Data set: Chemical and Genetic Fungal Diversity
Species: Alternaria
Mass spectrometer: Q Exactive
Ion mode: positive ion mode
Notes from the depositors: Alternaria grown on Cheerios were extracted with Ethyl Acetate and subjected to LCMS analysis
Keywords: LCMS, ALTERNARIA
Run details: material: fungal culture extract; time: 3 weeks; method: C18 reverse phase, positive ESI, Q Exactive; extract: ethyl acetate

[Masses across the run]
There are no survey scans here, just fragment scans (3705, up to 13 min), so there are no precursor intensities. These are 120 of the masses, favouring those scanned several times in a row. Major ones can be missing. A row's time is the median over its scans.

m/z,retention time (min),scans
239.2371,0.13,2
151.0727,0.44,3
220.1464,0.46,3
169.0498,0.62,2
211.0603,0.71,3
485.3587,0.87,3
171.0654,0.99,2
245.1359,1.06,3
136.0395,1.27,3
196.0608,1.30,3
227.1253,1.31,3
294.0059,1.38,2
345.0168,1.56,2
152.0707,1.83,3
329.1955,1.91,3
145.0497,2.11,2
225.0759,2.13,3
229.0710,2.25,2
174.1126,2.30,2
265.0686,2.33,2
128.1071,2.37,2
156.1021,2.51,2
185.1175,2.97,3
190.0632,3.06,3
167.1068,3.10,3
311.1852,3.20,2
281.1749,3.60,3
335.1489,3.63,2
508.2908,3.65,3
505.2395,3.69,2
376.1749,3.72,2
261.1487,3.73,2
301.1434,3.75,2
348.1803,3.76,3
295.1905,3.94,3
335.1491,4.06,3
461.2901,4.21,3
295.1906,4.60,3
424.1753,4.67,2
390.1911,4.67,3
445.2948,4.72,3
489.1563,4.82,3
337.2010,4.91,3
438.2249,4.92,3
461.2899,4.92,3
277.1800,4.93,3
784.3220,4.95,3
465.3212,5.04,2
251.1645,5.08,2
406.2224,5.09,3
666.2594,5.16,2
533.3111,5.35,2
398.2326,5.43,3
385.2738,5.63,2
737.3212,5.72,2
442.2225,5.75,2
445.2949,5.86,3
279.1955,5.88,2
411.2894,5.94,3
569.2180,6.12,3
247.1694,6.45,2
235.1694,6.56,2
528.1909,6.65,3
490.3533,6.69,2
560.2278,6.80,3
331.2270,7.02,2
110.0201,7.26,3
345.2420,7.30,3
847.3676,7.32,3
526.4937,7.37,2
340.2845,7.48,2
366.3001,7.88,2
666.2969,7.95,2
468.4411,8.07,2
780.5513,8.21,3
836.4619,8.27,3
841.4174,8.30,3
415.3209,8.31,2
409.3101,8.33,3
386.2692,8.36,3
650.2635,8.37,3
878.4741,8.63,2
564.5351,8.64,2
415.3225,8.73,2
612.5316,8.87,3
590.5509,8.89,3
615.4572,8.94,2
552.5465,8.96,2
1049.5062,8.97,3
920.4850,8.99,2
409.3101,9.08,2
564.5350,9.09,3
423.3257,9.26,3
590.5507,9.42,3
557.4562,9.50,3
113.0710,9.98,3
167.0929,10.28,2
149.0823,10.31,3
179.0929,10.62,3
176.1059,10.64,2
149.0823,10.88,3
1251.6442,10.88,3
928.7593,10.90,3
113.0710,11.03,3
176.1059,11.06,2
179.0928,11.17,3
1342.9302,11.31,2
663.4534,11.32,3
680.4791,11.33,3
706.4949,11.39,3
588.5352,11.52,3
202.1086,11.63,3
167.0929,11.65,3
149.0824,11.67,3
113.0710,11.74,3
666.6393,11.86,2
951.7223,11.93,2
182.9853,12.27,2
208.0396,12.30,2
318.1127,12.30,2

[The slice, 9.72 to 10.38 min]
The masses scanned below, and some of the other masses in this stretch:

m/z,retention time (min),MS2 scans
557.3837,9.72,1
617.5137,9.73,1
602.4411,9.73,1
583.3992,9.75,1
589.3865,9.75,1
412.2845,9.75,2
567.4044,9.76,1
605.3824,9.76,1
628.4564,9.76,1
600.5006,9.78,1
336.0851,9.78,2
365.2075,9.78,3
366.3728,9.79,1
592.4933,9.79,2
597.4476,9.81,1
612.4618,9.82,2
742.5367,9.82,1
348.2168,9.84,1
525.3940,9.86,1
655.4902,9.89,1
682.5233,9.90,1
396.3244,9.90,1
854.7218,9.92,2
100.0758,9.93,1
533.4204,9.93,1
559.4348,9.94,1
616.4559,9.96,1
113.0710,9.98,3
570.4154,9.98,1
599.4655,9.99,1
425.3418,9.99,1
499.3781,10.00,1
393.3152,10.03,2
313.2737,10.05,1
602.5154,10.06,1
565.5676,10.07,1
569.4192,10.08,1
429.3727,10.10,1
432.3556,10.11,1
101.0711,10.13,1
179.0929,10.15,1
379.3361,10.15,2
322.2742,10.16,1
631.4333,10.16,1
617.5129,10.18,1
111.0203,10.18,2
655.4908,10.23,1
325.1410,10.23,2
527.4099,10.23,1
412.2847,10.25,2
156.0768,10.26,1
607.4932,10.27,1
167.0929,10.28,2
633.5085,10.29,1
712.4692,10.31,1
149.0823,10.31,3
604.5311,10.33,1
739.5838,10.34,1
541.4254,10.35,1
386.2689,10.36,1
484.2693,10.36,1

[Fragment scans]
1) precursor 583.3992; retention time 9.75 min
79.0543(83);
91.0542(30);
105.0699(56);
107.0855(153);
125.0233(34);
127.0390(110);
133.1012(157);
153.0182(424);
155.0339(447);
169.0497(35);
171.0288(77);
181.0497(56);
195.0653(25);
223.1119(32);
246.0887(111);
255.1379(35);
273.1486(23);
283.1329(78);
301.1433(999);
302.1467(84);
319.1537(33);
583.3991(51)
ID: Likely formula C36H54O6 ([M+H]+, ion C36H55O6+).

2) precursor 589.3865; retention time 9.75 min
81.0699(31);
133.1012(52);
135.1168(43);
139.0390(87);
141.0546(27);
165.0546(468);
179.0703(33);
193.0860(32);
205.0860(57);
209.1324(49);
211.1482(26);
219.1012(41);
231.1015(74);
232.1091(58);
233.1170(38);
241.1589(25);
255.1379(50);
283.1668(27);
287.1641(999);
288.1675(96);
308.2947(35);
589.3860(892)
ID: Likely formula C36H54O5 ([M+Na]+, ion C36H54NaO5+). Another ion of the same compound would help confirm this.

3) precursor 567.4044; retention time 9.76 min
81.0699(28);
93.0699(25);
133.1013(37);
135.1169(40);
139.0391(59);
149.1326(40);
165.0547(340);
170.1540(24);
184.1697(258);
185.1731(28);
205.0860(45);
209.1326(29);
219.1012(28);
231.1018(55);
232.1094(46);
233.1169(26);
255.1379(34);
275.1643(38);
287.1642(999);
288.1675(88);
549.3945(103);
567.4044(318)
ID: Appears at about the same time as scan 2, and the two masses fit one molecule, C36H54O5, as [M+Na]+ there and [M+H]+ here. That would make the ion C36H55O5+.

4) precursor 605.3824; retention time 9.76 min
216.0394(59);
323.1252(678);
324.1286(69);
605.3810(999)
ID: Elutes with scan 1, and together they fit one molecule, C36H54O6, as [M+H]+ there and [M+Na]+ here. So this ion is probably C36H54NaO6+.
Chance of each structure for C36H54O6 [M+Na]+:
- CCCCCCCCC=CCCCCCCCC(=O)OC1C=CCC(C)OC(=O)c2c(O)cc(O)cc2C=CCCC1 (in silico) (0.09)
- CCCCCCCCC=CCCCCCCCC(=O)OC(C)CC=CCCCCc1cc2cc(O)cc(O)c2c(=O)o1 (in silico) (0.03)
- none of these (0.88)

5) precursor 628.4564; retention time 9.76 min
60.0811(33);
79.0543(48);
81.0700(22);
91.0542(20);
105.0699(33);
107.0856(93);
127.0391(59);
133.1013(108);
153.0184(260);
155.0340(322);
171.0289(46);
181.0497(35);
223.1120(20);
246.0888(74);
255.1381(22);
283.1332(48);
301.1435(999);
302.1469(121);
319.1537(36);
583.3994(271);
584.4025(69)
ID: Mass differences fit C2H7N to 583.3994. Low-mass fragments fit 155.0340 C7H7O4+, 133.1013 C10H13+, 127.0391 C6H7O3+, 107.0856 C8H11+. Ranked ion formulas (unconfirmed): C38H62NO6+ 0.64.

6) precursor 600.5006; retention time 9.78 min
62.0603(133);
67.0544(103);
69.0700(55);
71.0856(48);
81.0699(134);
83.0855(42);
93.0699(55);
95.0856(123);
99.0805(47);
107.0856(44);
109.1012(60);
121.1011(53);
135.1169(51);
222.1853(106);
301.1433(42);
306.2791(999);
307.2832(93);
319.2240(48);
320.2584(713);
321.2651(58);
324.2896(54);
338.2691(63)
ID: Low-mass fragments fit 109.1012 C8H13+, 95.0856 C7H11+, 81.0699 C6H9+, 67.0544 C5H7+, 62.0603 C2H8NO+. Ranked ion formulas (unconfirmed): C38H66NO4+ 0.15.

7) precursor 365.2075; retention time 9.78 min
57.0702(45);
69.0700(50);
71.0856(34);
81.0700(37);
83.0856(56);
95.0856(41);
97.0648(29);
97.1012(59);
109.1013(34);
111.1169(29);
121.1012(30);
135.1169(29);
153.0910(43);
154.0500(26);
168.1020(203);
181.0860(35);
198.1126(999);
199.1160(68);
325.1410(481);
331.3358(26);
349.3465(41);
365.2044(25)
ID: Low-mass fragments fit 97.1012 C7H13+, 83.0856 C6H11+, 69.0700 C5H9+.

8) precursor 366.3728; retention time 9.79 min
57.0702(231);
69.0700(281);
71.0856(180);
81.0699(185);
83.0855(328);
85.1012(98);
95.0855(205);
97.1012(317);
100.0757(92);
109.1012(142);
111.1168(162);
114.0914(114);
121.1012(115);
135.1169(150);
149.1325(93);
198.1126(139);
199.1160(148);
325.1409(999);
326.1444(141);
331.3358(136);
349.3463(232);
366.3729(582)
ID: Mass differences fit NH3 to 349.3463, H2O + NH3 to 331.3358. Fragment formulas: 97.1012 C7H13+, 83.0855 C6H11+, 69.0700 C5H9+. Composition C24H48NO+; not identified further. Class: Fatty Acyls.

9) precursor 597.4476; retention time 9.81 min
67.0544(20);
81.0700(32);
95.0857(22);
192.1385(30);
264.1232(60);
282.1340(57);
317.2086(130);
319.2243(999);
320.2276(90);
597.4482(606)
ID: Best ion formula, uncertain: C36H62NaO5+.

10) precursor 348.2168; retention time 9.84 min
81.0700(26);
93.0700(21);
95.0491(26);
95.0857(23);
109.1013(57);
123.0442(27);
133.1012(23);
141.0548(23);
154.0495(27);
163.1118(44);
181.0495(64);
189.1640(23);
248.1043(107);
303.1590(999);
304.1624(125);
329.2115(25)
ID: Mass differences fit C2H7N to 303.1590. Peaks explained: 303.1590 C18H23O4+, 181.0495 C9H9O4+. Best ion formula, uncertain: C20H30NO4+.

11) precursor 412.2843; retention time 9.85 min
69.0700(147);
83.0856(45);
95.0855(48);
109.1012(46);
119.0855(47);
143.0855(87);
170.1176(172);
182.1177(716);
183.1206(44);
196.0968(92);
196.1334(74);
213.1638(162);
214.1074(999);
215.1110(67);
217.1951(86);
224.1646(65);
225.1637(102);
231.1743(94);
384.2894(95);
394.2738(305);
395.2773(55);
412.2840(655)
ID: Mass differences fit H2O to 394.2738. Assigned product ions: 394.2738 C26H36NO2+, 182.1177 C10H16NO2+, 170.1176 C9H16NO2+. Composition C26H38NO3+; not identified further.

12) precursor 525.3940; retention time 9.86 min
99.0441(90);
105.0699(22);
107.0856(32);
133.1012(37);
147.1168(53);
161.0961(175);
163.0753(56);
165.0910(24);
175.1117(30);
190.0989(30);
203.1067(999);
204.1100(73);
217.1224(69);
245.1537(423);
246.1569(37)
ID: Composition C34H53O4+; not identified further.

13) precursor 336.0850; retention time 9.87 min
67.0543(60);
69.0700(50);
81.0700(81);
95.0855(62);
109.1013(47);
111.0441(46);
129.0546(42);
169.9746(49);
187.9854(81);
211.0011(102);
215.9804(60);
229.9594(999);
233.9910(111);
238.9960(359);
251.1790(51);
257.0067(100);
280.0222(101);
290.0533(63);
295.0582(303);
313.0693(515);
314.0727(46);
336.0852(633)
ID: Mass differences fit C4H8 to 280.0222. Low-mass fragments fit 95.0855 C7H11+, 81.0700 C6H9+, 67.0543 C5H7+.

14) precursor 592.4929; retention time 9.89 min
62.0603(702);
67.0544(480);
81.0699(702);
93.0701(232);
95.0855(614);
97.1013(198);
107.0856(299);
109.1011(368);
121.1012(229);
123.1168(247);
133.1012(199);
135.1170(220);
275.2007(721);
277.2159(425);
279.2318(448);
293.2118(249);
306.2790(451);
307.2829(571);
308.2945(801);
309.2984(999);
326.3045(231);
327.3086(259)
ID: Best ion formula, uncertain: C36H66NO5+. A better scan would help confirm this.

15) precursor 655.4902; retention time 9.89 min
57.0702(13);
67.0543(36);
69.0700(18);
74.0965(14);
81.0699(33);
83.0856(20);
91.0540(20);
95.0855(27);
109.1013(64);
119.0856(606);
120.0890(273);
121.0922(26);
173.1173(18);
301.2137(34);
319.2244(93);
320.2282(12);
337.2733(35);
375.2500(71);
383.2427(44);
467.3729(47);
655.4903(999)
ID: Best ion formula, uncertain: C39H68NaO6+.

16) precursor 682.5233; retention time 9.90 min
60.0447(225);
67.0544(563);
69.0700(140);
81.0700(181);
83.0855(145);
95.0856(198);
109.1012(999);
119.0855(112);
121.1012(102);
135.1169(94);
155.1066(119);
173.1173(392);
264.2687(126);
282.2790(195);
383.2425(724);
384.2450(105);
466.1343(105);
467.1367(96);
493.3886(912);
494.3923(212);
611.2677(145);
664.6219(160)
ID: Best ion formula, uncertain: C39H72NO8+.

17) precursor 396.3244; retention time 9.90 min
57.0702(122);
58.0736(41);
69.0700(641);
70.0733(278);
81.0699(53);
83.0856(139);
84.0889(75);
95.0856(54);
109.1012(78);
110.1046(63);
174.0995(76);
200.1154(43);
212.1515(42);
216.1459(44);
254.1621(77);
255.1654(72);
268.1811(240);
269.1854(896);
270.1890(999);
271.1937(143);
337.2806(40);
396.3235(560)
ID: Low-mass fragments fit 109.1012 C8H13+, 95.0856 C7H11+, 83.0856 C6H11+, 69.0700 C5H9+, 57.0702 C4H9+.

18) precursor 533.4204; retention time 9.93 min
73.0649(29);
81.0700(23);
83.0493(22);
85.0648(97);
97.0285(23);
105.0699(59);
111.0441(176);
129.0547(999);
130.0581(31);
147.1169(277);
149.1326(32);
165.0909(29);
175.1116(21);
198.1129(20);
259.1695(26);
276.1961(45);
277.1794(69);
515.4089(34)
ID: Best ion formula, uncertain: C33H57O5+.

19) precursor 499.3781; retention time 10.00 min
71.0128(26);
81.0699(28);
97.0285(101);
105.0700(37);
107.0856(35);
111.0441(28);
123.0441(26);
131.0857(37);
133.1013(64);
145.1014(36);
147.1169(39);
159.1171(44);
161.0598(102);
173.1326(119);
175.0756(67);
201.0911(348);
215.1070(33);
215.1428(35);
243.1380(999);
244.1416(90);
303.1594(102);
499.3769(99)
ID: Assigned ions: 243.1380 C16H19O2+, 201.0911 C13H13O2+. Composition C32H51O4+; not identified further.

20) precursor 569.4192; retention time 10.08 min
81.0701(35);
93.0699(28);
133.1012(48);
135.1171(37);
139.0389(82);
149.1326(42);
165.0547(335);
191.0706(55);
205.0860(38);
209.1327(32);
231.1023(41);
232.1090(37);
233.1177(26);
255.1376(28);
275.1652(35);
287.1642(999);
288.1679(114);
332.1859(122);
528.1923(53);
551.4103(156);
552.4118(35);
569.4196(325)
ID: Peaks explained: 287.1642 C18H23O3+, 165.0547 C9H9O3+. Composition C36H57O5+; not identified further.

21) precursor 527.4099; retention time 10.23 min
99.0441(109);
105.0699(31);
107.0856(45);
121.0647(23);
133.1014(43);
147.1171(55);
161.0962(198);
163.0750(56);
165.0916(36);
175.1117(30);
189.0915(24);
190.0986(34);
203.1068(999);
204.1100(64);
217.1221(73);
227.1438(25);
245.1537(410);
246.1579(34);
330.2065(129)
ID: Fragment formulas: 245.1537 C16H21O2+, 217.1221 C14H17O2+, 203.1068 C13H15O2+, 163.0750 C10H11O2+, 161.0962 C11H13O+, 99.0441 C5H7O2+. Composition C34H55O4+; not identified further.

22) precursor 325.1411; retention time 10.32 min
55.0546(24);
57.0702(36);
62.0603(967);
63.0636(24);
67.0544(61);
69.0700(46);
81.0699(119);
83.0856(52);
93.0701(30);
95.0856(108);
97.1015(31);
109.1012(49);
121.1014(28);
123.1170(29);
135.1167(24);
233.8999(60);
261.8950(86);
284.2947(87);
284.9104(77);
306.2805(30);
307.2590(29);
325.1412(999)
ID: Composition C18H22NaO4+; not identified further. Another ion of the same compound would help confirm this.

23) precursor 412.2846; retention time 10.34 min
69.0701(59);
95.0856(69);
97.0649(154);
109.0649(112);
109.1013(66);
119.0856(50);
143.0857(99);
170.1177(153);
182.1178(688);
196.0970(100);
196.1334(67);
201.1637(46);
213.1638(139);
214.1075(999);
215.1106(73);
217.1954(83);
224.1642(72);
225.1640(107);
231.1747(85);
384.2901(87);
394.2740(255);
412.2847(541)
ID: Mass differences fit H2O to 394.2740. Composition C26H38NO3+; not identified further. Class: Prenol lipids.

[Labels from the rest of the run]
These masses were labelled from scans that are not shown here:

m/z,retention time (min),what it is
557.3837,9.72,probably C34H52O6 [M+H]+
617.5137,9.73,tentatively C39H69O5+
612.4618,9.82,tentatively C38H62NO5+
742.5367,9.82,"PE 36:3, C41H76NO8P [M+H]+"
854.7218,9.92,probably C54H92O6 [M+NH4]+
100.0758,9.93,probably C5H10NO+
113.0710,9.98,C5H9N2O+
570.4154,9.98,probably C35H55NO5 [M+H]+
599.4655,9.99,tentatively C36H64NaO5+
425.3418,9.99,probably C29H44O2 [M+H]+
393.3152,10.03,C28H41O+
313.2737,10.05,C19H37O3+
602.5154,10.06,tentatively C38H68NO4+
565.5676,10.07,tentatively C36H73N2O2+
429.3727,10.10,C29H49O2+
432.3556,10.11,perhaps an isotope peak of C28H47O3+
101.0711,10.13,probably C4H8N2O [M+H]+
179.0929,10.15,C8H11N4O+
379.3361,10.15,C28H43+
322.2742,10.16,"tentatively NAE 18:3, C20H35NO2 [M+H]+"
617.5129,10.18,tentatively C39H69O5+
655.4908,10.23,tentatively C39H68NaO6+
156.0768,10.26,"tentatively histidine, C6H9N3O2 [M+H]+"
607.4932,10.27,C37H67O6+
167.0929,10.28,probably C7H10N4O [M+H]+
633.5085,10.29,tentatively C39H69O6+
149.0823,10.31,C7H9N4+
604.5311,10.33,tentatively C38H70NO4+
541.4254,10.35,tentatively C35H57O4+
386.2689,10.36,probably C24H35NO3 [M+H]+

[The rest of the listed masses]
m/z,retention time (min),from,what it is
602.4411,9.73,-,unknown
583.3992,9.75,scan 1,probably C36H54O6 [M+H]+
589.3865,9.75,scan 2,probably C36H54O5 [M+Na]+
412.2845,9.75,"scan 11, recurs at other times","C26H38NO3+ (perhaps background, or a peak's tail)"
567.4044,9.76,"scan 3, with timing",probably [M+H]+ of the molecule that gives 589.3865 (C36H54O5)
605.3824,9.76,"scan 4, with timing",probably [M+Na]+ of the molecule that gives 583.3992 (C36H54O6)
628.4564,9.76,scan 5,unknown
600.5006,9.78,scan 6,unknown
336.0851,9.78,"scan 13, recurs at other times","unknown (perhaps background, or a peak's tail)"
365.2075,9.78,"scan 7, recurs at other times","unknown (perhaps background, or a peak's tail)"
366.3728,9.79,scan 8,C24H48NO+
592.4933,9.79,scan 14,tentatively C36H66NO5+
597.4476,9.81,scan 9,tentatively C36H62NaO5+
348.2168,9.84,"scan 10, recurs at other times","tentatively C20H30NO4+ (perhaps background, or a peak's tail)"
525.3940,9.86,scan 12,C34H53O4+
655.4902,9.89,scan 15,tentatively C39H68NaO6+
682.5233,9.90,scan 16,tentatively C39H72NO8+
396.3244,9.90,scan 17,unknown
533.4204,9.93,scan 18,tentatively C33H57O5+
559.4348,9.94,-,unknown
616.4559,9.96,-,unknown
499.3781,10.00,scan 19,C32H51O4+
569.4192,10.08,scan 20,C36H57O5+
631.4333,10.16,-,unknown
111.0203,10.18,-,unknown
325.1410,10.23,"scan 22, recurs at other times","probably C18H22NaO4+ (perhaps background, or a peak's tail)"
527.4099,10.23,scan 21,C34H55O4+
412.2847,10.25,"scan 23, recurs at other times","C26H38NO3+ (perhaps background, or a peak's tail)"
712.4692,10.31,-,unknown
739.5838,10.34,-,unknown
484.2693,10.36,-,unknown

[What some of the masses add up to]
- At 9.75 min, 2 masses probably come from one molecule, C36H54O6: 583.3992 [M+H]+ and 605.3824 [M+Na]+.
- At 9.75 min, 2 masses probably come from one molecule, C36H54O5: 589.3865 [M+Na]+ and 567.4044 [M+H]+.